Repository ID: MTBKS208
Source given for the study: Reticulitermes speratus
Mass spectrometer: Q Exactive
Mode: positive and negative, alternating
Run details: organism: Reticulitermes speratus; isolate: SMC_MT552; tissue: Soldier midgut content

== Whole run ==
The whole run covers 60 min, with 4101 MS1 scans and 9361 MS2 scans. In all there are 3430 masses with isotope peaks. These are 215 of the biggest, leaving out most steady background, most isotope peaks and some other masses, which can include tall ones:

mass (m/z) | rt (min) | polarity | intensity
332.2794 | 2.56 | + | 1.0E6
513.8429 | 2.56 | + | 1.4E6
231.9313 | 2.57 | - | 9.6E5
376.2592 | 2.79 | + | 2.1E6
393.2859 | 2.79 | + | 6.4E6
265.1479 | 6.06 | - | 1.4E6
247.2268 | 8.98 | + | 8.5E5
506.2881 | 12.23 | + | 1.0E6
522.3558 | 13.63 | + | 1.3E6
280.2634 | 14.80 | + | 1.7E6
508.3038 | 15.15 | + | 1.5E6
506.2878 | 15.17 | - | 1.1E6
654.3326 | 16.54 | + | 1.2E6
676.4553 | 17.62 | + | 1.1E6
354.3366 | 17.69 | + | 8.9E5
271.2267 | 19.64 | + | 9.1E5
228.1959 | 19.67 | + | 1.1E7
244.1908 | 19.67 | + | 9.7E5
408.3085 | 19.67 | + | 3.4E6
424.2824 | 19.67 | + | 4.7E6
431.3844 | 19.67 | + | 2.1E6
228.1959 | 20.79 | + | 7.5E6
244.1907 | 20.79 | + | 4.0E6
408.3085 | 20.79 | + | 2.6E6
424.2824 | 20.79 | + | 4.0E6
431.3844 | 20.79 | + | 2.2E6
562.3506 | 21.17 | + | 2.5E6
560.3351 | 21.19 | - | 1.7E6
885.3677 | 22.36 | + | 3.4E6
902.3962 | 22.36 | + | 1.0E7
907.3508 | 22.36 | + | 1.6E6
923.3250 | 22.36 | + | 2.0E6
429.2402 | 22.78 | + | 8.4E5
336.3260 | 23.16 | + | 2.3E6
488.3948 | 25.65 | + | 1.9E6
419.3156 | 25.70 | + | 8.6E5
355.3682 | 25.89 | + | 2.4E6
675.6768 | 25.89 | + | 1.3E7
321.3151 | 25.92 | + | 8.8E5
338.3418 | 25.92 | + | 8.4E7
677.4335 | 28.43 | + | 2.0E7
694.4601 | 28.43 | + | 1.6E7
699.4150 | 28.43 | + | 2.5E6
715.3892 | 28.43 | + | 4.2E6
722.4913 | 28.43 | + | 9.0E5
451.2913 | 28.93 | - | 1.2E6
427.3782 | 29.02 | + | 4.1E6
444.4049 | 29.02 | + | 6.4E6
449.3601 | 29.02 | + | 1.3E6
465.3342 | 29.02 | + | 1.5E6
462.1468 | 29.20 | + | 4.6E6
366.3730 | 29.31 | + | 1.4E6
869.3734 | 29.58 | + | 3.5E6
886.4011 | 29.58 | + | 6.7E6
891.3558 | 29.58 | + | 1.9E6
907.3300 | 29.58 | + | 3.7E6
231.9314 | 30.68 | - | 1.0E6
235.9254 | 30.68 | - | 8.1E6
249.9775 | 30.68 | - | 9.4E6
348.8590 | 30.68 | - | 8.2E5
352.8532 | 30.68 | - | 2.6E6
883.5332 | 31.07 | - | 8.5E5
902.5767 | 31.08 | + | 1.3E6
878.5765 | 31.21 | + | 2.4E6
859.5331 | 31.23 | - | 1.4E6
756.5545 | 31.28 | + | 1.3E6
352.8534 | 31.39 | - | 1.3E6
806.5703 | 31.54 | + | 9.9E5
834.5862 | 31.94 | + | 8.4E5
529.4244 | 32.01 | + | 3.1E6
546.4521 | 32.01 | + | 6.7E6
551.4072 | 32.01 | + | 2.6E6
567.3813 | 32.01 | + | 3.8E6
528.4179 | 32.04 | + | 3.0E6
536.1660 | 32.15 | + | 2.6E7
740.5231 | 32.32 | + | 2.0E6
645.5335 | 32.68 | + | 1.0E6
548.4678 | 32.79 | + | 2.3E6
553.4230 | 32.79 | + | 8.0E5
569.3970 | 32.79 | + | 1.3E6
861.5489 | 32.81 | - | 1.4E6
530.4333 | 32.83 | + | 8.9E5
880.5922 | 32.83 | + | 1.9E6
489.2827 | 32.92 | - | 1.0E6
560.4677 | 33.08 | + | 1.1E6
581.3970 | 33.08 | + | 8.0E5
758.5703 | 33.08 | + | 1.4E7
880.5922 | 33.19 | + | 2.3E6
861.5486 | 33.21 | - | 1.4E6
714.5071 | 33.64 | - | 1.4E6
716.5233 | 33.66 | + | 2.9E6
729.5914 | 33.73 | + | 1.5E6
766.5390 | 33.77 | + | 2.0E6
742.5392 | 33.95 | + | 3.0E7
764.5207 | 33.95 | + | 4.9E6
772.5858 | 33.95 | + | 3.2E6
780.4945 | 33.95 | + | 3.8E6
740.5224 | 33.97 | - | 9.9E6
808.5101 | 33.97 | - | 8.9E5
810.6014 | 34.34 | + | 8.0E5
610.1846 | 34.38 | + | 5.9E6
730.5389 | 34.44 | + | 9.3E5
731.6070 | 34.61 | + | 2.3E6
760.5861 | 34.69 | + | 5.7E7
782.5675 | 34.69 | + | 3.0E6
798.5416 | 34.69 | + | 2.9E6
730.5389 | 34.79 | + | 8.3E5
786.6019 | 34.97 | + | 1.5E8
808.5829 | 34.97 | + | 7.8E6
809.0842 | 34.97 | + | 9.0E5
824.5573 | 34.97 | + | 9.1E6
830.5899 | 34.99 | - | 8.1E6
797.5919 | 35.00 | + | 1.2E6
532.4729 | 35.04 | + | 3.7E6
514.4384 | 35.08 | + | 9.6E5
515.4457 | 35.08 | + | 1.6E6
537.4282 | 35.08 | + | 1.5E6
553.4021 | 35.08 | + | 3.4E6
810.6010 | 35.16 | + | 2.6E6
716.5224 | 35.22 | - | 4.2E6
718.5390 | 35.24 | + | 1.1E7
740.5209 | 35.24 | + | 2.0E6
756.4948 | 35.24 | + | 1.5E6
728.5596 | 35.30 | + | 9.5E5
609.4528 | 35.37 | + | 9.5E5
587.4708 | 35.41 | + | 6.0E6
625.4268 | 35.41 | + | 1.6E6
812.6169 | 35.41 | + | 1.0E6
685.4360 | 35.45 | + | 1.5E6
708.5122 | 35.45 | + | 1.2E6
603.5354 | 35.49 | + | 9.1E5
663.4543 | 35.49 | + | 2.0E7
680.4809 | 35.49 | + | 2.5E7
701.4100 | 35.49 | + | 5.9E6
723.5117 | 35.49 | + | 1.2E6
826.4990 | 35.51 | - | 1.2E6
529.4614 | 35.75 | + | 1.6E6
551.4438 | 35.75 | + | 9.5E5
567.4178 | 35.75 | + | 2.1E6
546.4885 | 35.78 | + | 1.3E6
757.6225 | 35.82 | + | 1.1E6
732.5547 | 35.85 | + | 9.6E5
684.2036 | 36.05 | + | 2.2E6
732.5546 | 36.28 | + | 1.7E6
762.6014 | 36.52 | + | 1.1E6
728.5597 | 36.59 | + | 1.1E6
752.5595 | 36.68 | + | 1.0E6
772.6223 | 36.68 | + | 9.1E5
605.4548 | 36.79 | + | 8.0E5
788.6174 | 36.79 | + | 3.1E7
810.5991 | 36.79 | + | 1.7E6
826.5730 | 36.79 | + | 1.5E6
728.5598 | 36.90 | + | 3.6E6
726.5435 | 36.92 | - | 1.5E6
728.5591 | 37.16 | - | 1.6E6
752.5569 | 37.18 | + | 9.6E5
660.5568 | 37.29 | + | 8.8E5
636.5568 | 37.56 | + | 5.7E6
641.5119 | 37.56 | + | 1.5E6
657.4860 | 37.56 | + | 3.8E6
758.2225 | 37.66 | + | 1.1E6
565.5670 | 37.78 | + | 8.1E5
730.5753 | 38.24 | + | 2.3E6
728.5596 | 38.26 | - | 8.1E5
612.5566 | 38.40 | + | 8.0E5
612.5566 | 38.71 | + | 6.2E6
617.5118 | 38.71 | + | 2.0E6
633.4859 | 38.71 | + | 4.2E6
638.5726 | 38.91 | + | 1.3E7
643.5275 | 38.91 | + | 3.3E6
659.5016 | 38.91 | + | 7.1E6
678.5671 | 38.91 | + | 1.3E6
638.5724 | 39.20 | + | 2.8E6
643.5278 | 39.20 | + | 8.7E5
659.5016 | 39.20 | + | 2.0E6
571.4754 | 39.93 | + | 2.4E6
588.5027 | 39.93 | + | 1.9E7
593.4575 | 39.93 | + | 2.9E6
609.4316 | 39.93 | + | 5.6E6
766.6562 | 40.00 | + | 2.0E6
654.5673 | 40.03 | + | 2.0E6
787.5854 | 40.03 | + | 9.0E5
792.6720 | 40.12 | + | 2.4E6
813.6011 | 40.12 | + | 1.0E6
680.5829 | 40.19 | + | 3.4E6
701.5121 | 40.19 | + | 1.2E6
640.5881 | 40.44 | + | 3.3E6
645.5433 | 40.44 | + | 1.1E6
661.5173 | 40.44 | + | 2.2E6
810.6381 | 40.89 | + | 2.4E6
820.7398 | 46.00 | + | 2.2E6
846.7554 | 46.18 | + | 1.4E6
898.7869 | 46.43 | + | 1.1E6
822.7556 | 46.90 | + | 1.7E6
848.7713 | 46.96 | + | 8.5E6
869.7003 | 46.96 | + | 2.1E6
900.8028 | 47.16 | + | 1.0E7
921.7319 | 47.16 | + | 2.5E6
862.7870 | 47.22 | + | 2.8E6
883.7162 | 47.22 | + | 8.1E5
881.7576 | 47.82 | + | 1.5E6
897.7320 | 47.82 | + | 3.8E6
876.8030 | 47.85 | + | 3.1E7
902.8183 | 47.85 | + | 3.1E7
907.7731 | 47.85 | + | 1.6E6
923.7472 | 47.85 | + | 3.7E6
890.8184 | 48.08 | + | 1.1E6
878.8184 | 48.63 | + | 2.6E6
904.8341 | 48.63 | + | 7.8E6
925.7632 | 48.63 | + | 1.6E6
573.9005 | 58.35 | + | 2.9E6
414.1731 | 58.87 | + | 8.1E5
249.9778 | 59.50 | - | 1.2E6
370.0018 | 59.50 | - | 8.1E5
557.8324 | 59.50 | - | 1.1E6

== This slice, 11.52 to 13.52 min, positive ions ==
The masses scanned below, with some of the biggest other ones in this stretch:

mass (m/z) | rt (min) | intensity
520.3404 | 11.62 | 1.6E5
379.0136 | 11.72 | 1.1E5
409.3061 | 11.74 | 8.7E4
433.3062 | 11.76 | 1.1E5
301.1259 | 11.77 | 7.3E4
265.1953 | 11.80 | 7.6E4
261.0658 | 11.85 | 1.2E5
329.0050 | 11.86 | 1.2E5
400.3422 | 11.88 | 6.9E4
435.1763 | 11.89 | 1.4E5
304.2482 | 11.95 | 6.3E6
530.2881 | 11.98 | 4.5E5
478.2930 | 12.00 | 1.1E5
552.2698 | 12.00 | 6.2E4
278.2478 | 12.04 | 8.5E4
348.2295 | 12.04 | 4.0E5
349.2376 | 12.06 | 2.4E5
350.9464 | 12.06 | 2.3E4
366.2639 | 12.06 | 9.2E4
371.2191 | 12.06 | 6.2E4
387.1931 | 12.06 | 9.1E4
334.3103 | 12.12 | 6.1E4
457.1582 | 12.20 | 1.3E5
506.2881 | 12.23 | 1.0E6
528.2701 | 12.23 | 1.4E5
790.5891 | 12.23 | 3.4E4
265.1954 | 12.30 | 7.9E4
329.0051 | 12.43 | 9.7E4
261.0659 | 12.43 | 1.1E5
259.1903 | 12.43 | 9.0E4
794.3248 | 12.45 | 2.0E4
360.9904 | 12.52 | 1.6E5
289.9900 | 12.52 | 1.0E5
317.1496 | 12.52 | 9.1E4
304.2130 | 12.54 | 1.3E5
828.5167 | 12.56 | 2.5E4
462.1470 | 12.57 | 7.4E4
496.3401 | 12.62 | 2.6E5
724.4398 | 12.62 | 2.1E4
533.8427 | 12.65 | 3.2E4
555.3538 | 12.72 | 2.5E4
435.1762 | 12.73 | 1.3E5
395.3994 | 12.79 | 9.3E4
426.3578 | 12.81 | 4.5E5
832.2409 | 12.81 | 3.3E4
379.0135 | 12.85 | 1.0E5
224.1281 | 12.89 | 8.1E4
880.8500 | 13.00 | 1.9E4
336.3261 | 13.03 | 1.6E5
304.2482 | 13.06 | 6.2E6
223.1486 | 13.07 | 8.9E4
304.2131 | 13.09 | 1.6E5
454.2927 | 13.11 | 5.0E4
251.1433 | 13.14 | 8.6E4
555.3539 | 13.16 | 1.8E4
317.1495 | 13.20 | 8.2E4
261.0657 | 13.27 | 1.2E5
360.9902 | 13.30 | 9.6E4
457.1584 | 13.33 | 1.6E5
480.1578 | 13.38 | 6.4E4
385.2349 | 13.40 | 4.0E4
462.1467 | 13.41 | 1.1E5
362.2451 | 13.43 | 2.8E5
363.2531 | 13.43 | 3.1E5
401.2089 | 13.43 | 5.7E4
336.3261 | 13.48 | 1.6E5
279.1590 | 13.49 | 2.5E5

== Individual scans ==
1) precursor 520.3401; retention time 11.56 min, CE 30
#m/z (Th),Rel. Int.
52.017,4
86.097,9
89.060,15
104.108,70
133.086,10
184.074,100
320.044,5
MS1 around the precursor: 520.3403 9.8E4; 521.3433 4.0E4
Fragment formulas: 184.074 C5H15NO4P+, 104.108 C5H14NO+. LPC 18:2, C26H50NO7P, [M+H]+; lysophosphatidylcholine by its class-specific fragments.

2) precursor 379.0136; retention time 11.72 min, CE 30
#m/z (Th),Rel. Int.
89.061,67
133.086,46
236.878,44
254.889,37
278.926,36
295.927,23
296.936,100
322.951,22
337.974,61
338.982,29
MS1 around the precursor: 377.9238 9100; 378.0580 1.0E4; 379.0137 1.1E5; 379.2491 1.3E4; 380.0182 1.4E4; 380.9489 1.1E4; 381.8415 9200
Likely inorganic or metal-containing ion.

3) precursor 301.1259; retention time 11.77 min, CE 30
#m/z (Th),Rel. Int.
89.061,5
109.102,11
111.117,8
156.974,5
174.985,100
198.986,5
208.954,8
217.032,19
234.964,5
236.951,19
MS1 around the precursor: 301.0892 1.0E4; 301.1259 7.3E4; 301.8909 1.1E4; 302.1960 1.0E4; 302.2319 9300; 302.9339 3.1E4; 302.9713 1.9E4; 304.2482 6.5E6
Ranked ion formulas (unconfirmed): C18H21O2S+ 0.23; C12H22NaO7+ 0.14. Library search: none.

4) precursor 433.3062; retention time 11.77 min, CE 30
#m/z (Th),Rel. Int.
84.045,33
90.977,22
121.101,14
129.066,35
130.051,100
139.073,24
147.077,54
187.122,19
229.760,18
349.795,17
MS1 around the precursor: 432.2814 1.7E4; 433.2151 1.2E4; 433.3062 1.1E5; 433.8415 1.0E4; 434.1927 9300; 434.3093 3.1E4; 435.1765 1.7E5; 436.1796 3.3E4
Fragment formulas: 147.077 C5H11N2O3+, 130.051 C5H8NO3+. Tentatively the lipid FA 20:4 amide of glutamine (C25H40N2O4, [M+H]+).

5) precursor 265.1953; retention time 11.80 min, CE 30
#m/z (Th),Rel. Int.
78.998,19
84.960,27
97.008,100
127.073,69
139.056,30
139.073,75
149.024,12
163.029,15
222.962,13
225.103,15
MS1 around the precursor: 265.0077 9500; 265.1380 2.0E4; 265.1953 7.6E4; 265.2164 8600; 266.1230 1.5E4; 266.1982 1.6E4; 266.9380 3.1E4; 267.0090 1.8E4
Ion formula probably C20H25+. Another ion of the same compound would help confirm this. Much of the strong signal is not assigned to this ion.

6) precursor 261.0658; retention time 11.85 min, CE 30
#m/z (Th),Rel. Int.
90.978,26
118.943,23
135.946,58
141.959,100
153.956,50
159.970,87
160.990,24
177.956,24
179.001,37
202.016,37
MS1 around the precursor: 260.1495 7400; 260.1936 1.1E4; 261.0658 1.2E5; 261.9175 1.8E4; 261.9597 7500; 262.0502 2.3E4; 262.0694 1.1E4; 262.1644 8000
Probably not a sample metabolite as such: iron adduct ion, FeC9H19NO4+.

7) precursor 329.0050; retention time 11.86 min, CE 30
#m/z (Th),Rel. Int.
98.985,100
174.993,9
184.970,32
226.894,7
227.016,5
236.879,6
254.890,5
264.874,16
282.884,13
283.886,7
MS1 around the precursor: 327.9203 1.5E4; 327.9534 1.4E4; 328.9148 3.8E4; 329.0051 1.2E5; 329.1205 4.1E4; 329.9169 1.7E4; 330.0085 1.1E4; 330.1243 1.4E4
Likely inorganic or metal-containing ion. This scan alone may not settle the call.

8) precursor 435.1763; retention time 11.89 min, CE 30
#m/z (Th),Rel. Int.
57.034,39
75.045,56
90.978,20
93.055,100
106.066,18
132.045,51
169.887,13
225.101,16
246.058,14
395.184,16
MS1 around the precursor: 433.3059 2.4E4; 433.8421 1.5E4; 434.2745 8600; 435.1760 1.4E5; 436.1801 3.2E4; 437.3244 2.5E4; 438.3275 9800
Peaks explained: 132.045 C8H6NO+, 106.066 C7H8N+, 93.055 C3H9O3+, 75.045 C3H7O2+, 57.034 C3H5O+. Ion formula probably C21H27N2O8+.
Possible structures for C21H26N2O8 [M+H]+ (probability):
O=C(Nc1ccc(Cc2ccc(NC(=O)OCC(O)CO)cc2)cc1)OCC(O)CO (in silico) 18%
none of these 82%

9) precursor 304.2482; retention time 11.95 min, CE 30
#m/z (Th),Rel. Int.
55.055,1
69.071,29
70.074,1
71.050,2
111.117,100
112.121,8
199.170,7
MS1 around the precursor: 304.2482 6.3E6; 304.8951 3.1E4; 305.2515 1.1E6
Assigned ions: 199.170 C12H23O2+, 111.117 C8H15+, 69.071 C5H9+. Likely 2,2,4-Trimethyl-1,3-pentadienol diisobutyrate, CC(C)C(=O)OCC(C)(C)C(OC(=O)C(C)C)C(C)C (C16H30O4, [M+NH4]+). Likely class: Carboxylic acids and derivatives.
Possible structures for C16H30O4 [M+NH4]+ (probability):
2,2,4-Trimethyl-1,3-pentadienol diisobutyrate, CC(C)C(=O)OCC(C)(C)C(OC(=O)C(C)C)C(C)C 87%
(3-butanoyloxy-2,2,4-trimethylpentyl) butanoate, CCCC(=O)OCC(C)(C)C(OC(=O)CCC)C(C)C 4%
none of these 9%

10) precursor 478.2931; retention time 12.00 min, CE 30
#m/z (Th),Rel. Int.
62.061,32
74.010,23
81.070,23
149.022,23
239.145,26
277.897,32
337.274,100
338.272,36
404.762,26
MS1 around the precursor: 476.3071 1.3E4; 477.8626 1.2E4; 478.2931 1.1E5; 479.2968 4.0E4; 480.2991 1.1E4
Fragments: 337.274 C21H37O3+, 239.145 C17H19O+, 81.070 C6H9+, 62.061 C2H8NO+. lysophosphatidylethanolamine; LPE 18:2; C23H44NO7P; [M+H]+.

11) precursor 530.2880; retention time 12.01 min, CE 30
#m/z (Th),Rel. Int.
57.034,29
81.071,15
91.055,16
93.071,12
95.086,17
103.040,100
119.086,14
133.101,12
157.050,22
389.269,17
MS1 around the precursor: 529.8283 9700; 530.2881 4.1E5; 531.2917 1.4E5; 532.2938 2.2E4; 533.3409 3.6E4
Composition C26H45NO8P+; not identified further. Likely class: Glycerophospholipids.

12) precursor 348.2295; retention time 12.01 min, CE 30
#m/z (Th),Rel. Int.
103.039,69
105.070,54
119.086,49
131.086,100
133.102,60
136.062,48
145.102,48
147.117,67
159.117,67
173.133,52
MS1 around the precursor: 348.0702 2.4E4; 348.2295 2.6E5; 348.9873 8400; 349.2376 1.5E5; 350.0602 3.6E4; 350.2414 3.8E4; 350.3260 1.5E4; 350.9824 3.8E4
No confident formula. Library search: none.

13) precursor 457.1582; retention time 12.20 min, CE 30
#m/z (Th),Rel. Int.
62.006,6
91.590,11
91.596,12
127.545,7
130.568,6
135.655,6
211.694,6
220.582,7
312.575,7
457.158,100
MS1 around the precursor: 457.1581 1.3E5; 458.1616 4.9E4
Composition C21H26N2NaO8+; not identified further. Another ion of the same compound would help confirm this.

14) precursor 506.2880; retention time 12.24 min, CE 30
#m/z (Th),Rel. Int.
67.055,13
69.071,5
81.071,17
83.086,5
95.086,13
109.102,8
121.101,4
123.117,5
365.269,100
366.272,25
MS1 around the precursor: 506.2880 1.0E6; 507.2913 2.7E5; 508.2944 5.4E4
Ion formula probably C24H45NO8P+.

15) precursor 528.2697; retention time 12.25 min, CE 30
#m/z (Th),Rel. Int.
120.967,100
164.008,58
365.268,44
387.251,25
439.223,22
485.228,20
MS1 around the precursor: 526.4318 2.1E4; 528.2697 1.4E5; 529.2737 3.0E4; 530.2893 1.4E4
Neutral losses: C2H8NO4P to 387.251. Assigned ions: 485.228 C22H39NaO8P+, 439.223 C21H37NaO6P+, 365.268 C20H38NaO4+, 164.008 C2H8NNaO4P+. Composition C24H44NNaO8P+; not identified further. Likely class: Glycerophospholipids.

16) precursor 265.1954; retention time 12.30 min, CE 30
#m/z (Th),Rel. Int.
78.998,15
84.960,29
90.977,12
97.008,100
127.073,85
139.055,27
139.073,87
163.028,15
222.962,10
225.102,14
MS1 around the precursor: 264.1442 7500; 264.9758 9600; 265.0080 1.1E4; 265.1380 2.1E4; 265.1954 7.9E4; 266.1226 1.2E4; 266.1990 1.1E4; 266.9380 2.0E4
No confident formula. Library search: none.

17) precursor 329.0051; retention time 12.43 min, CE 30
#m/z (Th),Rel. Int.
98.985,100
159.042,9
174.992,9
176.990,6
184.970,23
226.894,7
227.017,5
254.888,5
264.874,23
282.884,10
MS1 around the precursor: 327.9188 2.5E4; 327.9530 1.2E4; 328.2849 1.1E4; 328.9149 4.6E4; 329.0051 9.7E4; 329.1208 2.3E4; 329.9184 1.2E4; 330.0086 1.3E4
Likely inorganic or metal-containing ion. This scan alone may not settle the call.

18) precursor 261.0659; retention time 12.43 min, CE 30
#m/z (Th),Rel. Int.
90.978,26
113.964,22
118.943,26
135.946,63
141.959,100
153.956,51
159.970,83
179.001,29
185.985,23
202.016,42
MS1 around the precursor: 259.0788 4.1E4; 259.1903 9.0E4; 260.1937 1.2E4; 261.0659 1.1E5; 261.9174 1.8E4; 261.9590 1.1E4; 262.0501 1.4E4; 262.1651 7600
Probably not a sample metabolite as such: iron adduct ion, FeC9H19NO4+.

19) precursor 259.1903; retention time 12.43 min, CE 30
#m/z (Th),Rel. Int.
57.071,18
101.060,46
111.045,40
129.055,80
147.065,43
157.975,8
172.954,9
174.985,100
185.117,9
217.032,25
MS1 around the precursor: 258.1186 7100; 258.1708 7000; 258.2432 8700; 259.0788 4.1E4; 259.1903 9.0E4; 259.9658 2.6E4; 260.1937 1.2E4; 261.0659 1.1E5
Fragments: 147.065 C6H11O4+, 129.055 C6H9O3+, 101.060 C5H9O2+. [M+H]+ of C14H26O4; best candidate, uncertain: dibutyladipate, CCCCOC(=O)CCCCC(=O)OCCCC. Likely class: Fatty Acyls.
Possible structures for C14H26O4 [M+H]+ (probability):
dibutyladipate, CCCCOC(=O)CCCCC(=O)OCCCC 53%
Diisobutyl adipate, CC(C)COC(=O)CCCCC(=O)OCC(C)C 19%
none of these 28%

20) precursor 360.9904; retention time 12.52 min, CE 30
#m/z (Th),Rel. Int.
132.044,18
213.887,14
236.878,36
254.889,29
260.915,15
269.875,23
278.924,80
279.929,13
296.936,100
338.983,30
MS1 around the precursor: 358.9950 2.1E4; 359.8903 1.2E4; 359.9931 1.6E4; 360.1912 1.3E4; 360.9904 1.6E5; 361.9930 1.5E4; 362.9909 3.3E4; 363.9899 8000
Likely inorganic or metal-containing ion.

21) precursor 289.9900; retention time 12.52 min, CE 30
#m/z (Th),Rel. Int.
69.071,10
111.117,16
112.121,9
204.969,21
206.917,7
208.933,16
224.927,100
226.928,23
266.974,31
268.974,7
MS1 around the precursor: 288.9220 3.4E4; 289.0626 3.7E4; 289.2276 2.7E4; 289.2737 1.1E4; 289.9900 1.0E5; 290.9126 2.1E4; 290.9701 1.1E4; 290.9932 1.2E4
Likely inorganic or metal-containing ion.

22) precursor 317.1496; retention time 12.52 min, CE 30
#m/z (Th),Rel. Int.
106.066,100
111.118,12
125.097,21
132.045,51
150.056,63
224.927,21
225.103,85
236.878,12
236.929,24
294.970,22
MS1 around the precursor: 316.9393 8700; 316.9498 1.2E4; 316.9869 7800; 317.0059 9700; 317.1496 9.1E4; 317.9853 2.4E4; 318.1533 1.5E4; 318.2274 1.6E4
Ranked ion formulas (unconfirmed): C17H21N2O4+ 0.86. The first would be C17H20N2O4 as [M+H]+. Assuming C17H21N2O4+: assigned ions: 225.103 C14H13N2O+, 150.056 C8H8NO2+, 106.066 C7H8N+. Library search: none.

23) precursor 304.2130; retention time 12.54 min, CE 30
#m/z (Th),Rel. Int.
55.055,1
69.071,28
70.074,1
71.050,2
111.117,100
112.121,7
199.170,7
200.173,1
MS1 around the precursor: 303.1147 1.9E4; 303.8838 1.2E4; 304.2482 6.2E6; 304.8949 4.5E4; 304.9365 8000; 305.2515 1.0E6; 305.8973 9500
No confident formula. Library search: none. The spectrum may be mixed.

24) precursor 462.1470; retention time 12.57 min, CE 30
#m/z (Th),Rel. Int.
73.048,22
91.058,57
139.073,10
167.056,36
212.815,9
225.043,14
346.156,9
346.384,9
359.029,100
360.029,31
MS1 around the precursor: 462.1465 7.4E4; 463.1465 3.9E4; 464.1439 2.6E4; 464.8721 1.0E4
Likely siloxane background ion.

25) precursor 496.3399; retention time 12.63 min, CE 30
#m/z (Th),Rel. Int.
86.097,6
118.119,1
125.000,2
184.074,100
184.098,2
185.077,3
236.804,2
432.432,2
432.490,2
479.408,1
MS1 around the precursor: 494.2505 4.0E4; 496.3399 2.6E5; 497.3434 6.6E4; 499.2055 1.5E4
Composition C24H51NO7P+; not identified further. Likely class: Glycerophospholipids.

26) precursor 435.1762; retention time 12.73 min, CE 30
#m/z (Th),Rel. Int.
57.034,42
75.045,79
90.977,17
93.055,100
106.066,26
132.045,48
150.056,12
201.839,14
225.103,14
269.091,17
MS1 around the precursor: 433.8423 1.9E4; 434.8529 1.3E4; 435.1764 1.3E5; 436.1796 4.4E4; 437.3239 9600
Assigned ions: 132.045 C8H6NO+, 93.055 C3H9O3+, 75.045 C3H7O2+. Ion formula probably C21H27N2O8+.
Possible structures for C21H26N2O8 [M+H]+ (probability):
O=C(Nc1ccc(Cc2ccc(NC(=O)OCC(O)CO)cc2)cc1)OCC(O)CO (in silico) 18%
none of these 82%

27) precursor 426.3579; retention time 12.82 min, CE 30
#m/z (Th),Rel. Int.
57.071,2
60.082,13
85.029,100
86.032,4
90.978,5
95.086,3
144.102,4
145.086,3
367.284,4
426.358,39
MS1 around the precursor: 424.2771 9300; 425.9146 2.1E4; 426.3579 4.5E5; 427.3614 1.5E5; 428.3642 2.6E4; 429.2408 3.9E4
Fragment formulas: 144.102 C7H14NO2+, 85.029 C4H5O2+, 60.082 C3H10N+. Composition C25H48NO4+; not identified further. Likely class: Fatty Acyls.

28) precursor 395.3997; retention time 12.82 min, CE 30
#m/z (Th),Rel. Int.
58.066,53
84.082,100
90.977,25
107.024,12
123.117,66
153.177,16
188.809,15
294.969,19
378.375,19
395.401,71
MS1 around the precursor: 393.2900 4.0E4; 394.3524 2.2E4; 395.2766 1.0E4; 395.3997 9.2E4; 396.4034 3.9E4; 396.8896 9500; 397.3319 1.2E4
Neutral losses: NH3 to 378.375. Likely N-(2,2,6,6-tetramethylpiperidin-4-yl)hexadecanamide, CCCCCCCCCCCCCCCC(=O)NC1CC(C)(C)NC(C)(C)C1 or a close isomer (C25H50N2O, [M+H]+). Likely class: Fatty Acyls.

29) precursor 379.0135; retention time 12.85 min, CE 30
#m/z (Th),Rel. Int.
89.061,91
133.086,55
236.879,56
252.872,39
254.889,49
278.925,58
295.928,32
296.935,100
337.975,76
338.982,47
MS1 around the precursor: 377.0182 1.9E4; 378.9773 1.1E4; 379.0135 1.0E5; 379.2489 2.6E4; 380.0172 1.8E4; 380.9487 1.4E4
Likely inorganic or metal-containing ion.

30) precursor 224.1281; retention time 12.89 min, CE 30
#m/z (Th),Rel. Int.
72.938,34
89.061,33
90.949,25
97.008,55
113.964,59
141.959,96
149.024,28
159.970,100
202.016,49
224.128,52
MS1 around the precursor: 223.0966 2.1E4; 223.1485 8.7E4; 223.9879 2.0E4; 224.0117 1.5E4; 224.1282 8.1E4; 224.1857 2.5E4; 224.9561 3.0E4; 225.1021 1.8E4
Ion formula probably C12H18NO3+. The call may need more than this one scan. Much of the strong signal is not assigned to this ion.

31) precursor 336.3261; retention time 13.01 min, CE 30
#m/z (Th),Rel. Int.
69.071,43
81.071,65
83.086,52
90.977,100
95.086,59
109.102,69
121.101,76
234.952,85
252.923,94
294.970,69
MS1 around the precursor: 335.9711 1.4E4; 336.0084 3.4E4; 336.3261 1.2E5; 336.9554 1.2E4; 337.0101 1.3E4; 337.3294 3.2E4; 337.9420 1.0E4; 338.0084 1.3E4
Fragment formulas: 121.101 C9H13+, 109.102 C8H13+, 81.071 C6H9+. Ion formula probably C22H42NO+. Much of the strong signal is not assigned to this ion.

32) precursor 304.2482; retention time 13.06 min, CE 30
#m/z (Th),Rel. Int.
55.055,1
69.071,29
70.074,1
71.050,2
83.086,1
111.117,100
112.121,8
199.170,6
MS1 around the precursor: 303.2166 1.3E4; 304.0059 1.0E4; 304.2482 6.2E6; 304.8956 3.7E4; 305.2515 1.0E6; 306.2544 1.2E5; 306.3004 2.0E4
Fragments: 199.170 C12H23O2+, 111.117 C8H15+, 69.071 C5H9+. Likely 2,2,4-Trimethyl-1,3-pentadienol diisobutyrate, CC(C)C(=O)OCC(C)(C)C(OC(=O)C(C)C)C(C)C (C16H30O4, [M+NH4]+). Likely class: Carboxylic acids and derivatives.
Possible structures for C16H30O4 [M+NH4]+ (probability):
2,2,4-Trimethyl-1,3-pentadienol diisobutyrate, CC(C)C(=O)OCC(C)(C)C(OC(=O)C(C)C)C(C)C 87%
(3-butanoyloxy-2,2,4-trimethylpentyl) butanoate, CCCC(=O)OCC(C)(C)C(OC(=O)CCC)C(C)C 4%
none of these 9%

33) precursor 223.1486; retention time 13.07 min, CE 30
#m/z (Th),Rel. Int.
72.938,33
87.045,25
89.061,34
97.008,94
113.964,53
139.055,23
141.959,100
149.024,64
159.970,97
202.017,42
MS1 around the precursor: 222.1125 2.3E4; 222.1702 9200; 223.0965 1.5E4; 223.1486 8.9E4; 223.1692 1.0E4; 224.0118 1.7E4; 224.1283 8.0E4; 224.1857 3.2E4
No confident formula. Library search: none.

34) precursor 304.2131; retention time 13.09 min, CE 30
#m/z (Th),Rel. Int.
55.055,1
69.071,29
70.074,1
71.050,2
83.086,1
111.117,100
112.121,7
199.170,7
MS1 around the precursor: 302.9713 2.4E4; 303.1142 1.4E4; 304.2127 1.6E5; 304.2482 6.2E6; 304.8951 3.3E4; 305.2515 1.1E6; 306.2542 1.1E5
No confident formula. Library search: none. The spectrum may be mixed.

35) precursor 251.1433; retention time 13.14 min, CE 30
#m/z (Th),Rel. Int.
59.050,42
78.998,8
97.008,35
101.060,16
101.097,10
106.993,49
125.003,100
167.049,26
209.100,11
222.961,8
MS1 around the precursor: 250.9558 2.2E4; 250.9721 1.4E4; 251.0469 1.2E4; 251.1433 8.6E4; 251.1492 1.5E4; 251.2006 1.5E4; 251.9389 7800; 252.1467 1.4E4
No confident formula. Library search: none. The spectrum may be mixed.

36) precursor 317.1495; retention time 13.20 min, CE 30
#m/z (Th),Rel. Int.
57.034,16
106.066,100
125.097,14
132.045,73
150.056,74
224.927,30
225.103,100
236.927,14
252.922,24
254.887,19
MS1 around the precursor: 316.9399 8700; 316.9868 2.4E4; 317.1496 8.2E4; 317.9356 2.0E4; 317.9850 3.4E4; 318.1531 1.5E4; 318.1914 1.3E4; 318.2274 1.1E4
Ranked ion formulas (unconfirmed): C17H21N2O4+ 0.88. The first would be C17H20N2O4 as [M+H]+. Assuming C17H21N2O4+: assigned product ions: 225.103 C14H13N2O+, 106.066 C7H8N+. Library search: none.

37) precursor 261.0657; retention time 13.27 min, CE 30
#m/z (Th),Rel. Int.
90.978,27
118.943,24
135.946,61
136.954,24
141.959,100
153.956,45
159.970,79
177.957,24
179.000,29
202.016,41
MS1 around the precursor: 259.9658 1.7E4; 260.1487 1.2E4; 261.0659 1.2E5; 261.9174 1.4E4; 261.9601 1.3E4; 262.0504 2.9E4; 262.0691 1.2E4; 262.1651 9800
Probably not a sample metabolite as such: iron adduct ion, FeC9H19NO4+.

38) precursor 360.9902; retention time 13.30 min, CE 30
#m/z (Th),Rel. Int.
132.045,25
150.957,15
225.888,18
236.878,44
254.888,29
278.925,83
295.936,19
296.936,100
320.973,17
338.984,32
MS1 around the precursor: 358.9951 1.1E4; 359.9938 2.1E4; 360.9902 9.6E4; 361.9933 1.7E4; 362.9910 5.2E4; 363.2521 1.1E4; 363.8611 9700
Likely inorganic or metal-containing ion.

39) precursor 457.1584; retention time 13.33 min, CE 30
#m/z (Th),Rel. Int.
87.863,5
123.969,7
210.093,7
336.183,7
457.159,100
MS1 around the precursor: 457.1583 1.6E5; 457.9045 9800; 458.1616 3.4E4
Composition C21H26N2NaO8+; not identified further. Another ion of the same compound would help confirm this.

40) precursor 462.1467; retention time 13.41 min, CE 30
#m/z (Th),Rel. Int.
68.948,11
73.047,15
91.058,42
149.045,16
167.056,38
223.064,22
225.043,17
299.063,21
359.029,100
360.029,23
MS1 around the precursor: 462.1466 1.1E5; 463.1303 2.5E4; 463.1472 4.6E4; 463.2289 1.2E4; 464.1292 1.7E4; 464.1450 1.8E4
Likely siloxane background ion.

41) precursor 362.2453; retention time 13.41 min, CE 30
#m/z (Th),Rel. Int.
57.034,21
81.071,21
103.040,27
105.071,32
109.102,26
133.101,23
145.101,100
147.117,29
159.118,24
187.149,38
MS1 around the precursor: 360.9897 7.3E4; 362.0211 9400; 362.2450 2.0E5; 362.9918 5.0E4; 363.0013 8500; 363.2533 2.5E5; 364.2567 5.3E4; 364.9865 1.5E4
Ranked ion formulas (unconfirmed): C18H37NO4P+ 0.15. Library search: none.

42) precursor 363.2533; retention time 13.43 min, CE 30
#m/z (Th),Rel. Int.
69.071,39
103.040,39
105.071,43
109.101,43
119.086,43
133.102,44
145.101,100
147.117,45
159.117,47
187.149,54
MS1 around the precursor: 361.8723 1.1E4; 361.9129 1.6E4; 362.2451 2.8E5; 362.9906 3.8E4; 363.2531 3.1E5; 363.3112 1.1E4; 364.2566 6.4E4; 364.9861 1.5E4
Peaks explained: 187.149 C14H19+, 145.101 C11H13+. Composition C22H35O4+; not identified further.

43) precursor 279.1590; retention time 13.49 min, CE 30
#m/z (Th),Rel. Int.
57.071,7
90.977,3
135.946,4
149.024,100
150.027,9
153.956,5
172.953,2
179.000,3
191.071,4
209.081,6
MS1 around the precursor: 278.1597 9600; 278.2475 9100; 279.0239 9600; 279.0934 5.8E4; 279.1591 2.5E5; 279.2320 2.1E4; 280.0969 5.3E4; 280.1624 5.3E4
C16H23O4+; most likely C16H22O4 as [M+H]+. No structure assigned. Likely class: Benzene and substituted derivatives. This scan alone may not settle the call.

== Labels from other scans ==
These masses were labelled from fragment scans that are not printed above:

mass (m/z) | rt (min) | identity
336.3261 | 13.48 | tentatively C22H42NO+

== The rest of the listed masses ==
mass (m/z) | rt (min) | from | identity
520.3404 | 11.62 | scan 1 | LPC 18:2, C26H50NO7P [M+H]+
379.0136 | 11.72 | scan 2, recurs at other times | probably an inorganic or metal-containing ion (perhaps background, or a peak's tail)
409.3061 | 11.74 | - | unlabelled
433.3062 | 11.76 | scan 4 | tentatively FA 20:4 amide of glutamine, C25H40N2O4 [M+H]+
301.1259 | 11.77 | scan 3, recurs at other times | unlabelled (perhaps background, or a peak's tail)
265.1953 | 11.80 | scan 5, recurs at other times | tentatively C20H25+ (the spectrum may be mixed) (perhaps background, or a peak's tail)
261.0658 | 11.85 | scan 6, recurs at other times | probably an iron adduct ion (perhaps background, or a peak's tail)
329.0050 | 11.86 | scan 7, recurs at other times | probably an inorganic or metal-containing ion (perhaps background, or a peak's tail)
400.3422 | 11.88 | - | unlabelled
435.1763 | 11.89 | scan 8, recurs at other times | tentatively C21H27N2O8+ (perhaps background, or a peak's tail)
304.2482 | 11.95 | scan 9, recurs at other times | likely 2,2,4-Trimethyl-1,3-pentadienol diisobutyrate, C16H30O4 [M+NH4]+, usually a lab contaminant (perhaps background, or a peak's tail)
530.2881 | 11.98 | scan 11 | C26H45NO8P+
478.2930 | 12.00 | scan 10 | LPE 18:2, C23H44NO7P [M+H]+
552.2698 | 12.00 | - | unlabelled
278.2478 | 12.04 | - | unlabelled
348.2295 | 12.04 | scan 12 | unlabelled
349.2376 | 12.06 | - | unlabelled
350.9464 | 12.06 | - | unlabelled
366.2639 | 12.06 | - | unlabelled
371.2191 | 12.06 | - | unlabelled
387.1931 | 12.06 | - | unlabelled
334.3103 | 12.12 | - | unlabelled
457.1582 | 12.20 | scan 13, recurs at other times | probably C21H26N2NaO8+ (perhaps background, or a peak's tail)
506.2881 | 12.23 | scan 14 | tentatively C24H45NO8P+
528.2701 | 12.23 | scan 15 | C24H44NNaO8P+
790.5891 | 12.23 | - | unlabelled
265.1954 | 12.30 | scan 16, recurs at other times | unlabelled (perhaps background, or a peak's tail)
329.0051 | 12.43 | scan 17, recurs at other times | probably an inorganic or metal-containing ion (perhaps background, or a peak's tail)
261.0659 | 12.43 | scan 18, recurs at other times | probably an iron adduct ion (perhaps background, or a peak's tail)
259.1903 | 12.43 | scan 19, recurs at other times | tentatively dibutyladipate, C14H26O4 [M+H]+, usually a lab contaminant (perhaps background, or a peak's tail)
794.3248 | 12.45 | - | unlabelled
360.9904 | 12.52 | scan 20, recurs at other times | probably an inorganic or metal-containing ion (perhaps background, or a peak's tail)
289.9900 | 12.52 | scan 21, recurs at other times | probably an inorganic or metal-containing ion (perhaps background, or a peak's tail)
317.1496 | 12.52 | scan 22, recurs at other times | unlabelled (perhaps background, or a peak's tail)
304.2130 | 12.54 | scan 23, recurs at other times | unlabelled (perhaps background, or a peak's tail)
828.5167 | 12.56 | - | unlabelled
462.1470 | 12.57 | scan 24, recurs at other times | probably a siloxane background ion (perhaps background, or a peak's tail)
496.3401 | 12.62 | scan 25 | C24H51NO7P+
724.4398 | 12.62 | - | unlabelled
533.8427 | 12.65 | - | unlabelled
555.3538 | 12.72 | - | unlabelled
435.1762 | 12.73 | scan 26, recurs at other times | tentatively C21H27N2O8+ (perhaps background, or a peak's tail)
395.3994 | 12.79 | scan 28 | likely N-(2,2,6,6-tetramethylpiperidin-4-yl)hexadecanamide or an isomer, C25H50N2O [M+H]+, usually a lab contaminant
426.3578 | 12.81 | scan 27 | C25H48NO4+
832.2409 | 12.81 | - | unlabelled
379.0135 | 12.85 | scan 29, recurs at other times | probably an inorganic or metal-containing ion (perhaps background, or a peak's tail)
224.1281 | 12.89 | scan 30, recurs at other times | tentatively C12H18NO3+ (the spectrum may be mixed) (perhaps background, or a peak's tail)
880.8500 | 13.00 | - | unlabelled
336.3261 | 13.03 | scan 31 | tentatively C22H42NO+ (the spectrum may be mixed)
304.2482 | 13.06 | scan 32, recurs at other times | likely 2,2,4-Trimethyl-1,3-pentadienol diisobutyrate, C16H30O4 [M+NH4]+, usually a lab contaminant (perhaps background, or a peak's tail)
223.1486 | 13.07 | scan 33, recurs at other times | unlabelled (perhaps background, or a peak's tail)
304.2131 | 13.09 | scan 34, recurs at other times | unlabelled (perhaps background, or a peak's tail)
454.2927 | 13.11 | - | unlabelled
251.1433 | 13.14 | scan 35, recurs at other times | unlabelled (perhaps background, or a peak's tail)
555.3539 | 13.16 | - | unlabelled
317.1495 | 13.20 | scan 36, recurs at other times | unlabelled (perhaps background, or a peak's tail)
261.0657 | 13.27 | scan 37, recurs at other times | probably an iron adduct ion (perhaps background, or a peak's tail)
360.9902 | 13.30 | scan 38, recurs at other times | probably an inorganic or metal-containing ion (perhaps background, or a peak's tail)
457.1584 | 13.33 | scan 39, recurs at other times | probably C21H26N2NaO8+ (perhaps background, or a peak's tail)
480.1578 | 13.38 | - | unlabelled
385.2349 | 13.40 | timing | probably [M+Na]+ of the molecule that gives 363.2531 (C22H34O4)
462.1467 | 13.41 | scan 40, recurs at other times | probably a siloxane background ion (perhaps background, or a peak's tail)
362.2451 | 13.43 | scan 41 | unlabelled
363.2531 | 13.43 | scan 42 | C22H35O4+, which with 385.2349 and 401.2089 fits [M+H]+ of C22H34O4
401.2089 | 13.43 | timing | probably [M+K]+ of the molecule that gives 363.2531 (C22H34O4)
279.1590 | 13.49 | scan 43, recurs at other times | probably C16H22O4 [M+H]+ (perhaps background, or a peak's tail)

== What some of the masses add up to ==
- At 13.43 min, 3 masses probably come from one molecule, C22H34O4: 363.2531 [M+H]+, 385.2349 [M+Na]+ and 401.2089 [M+K]+.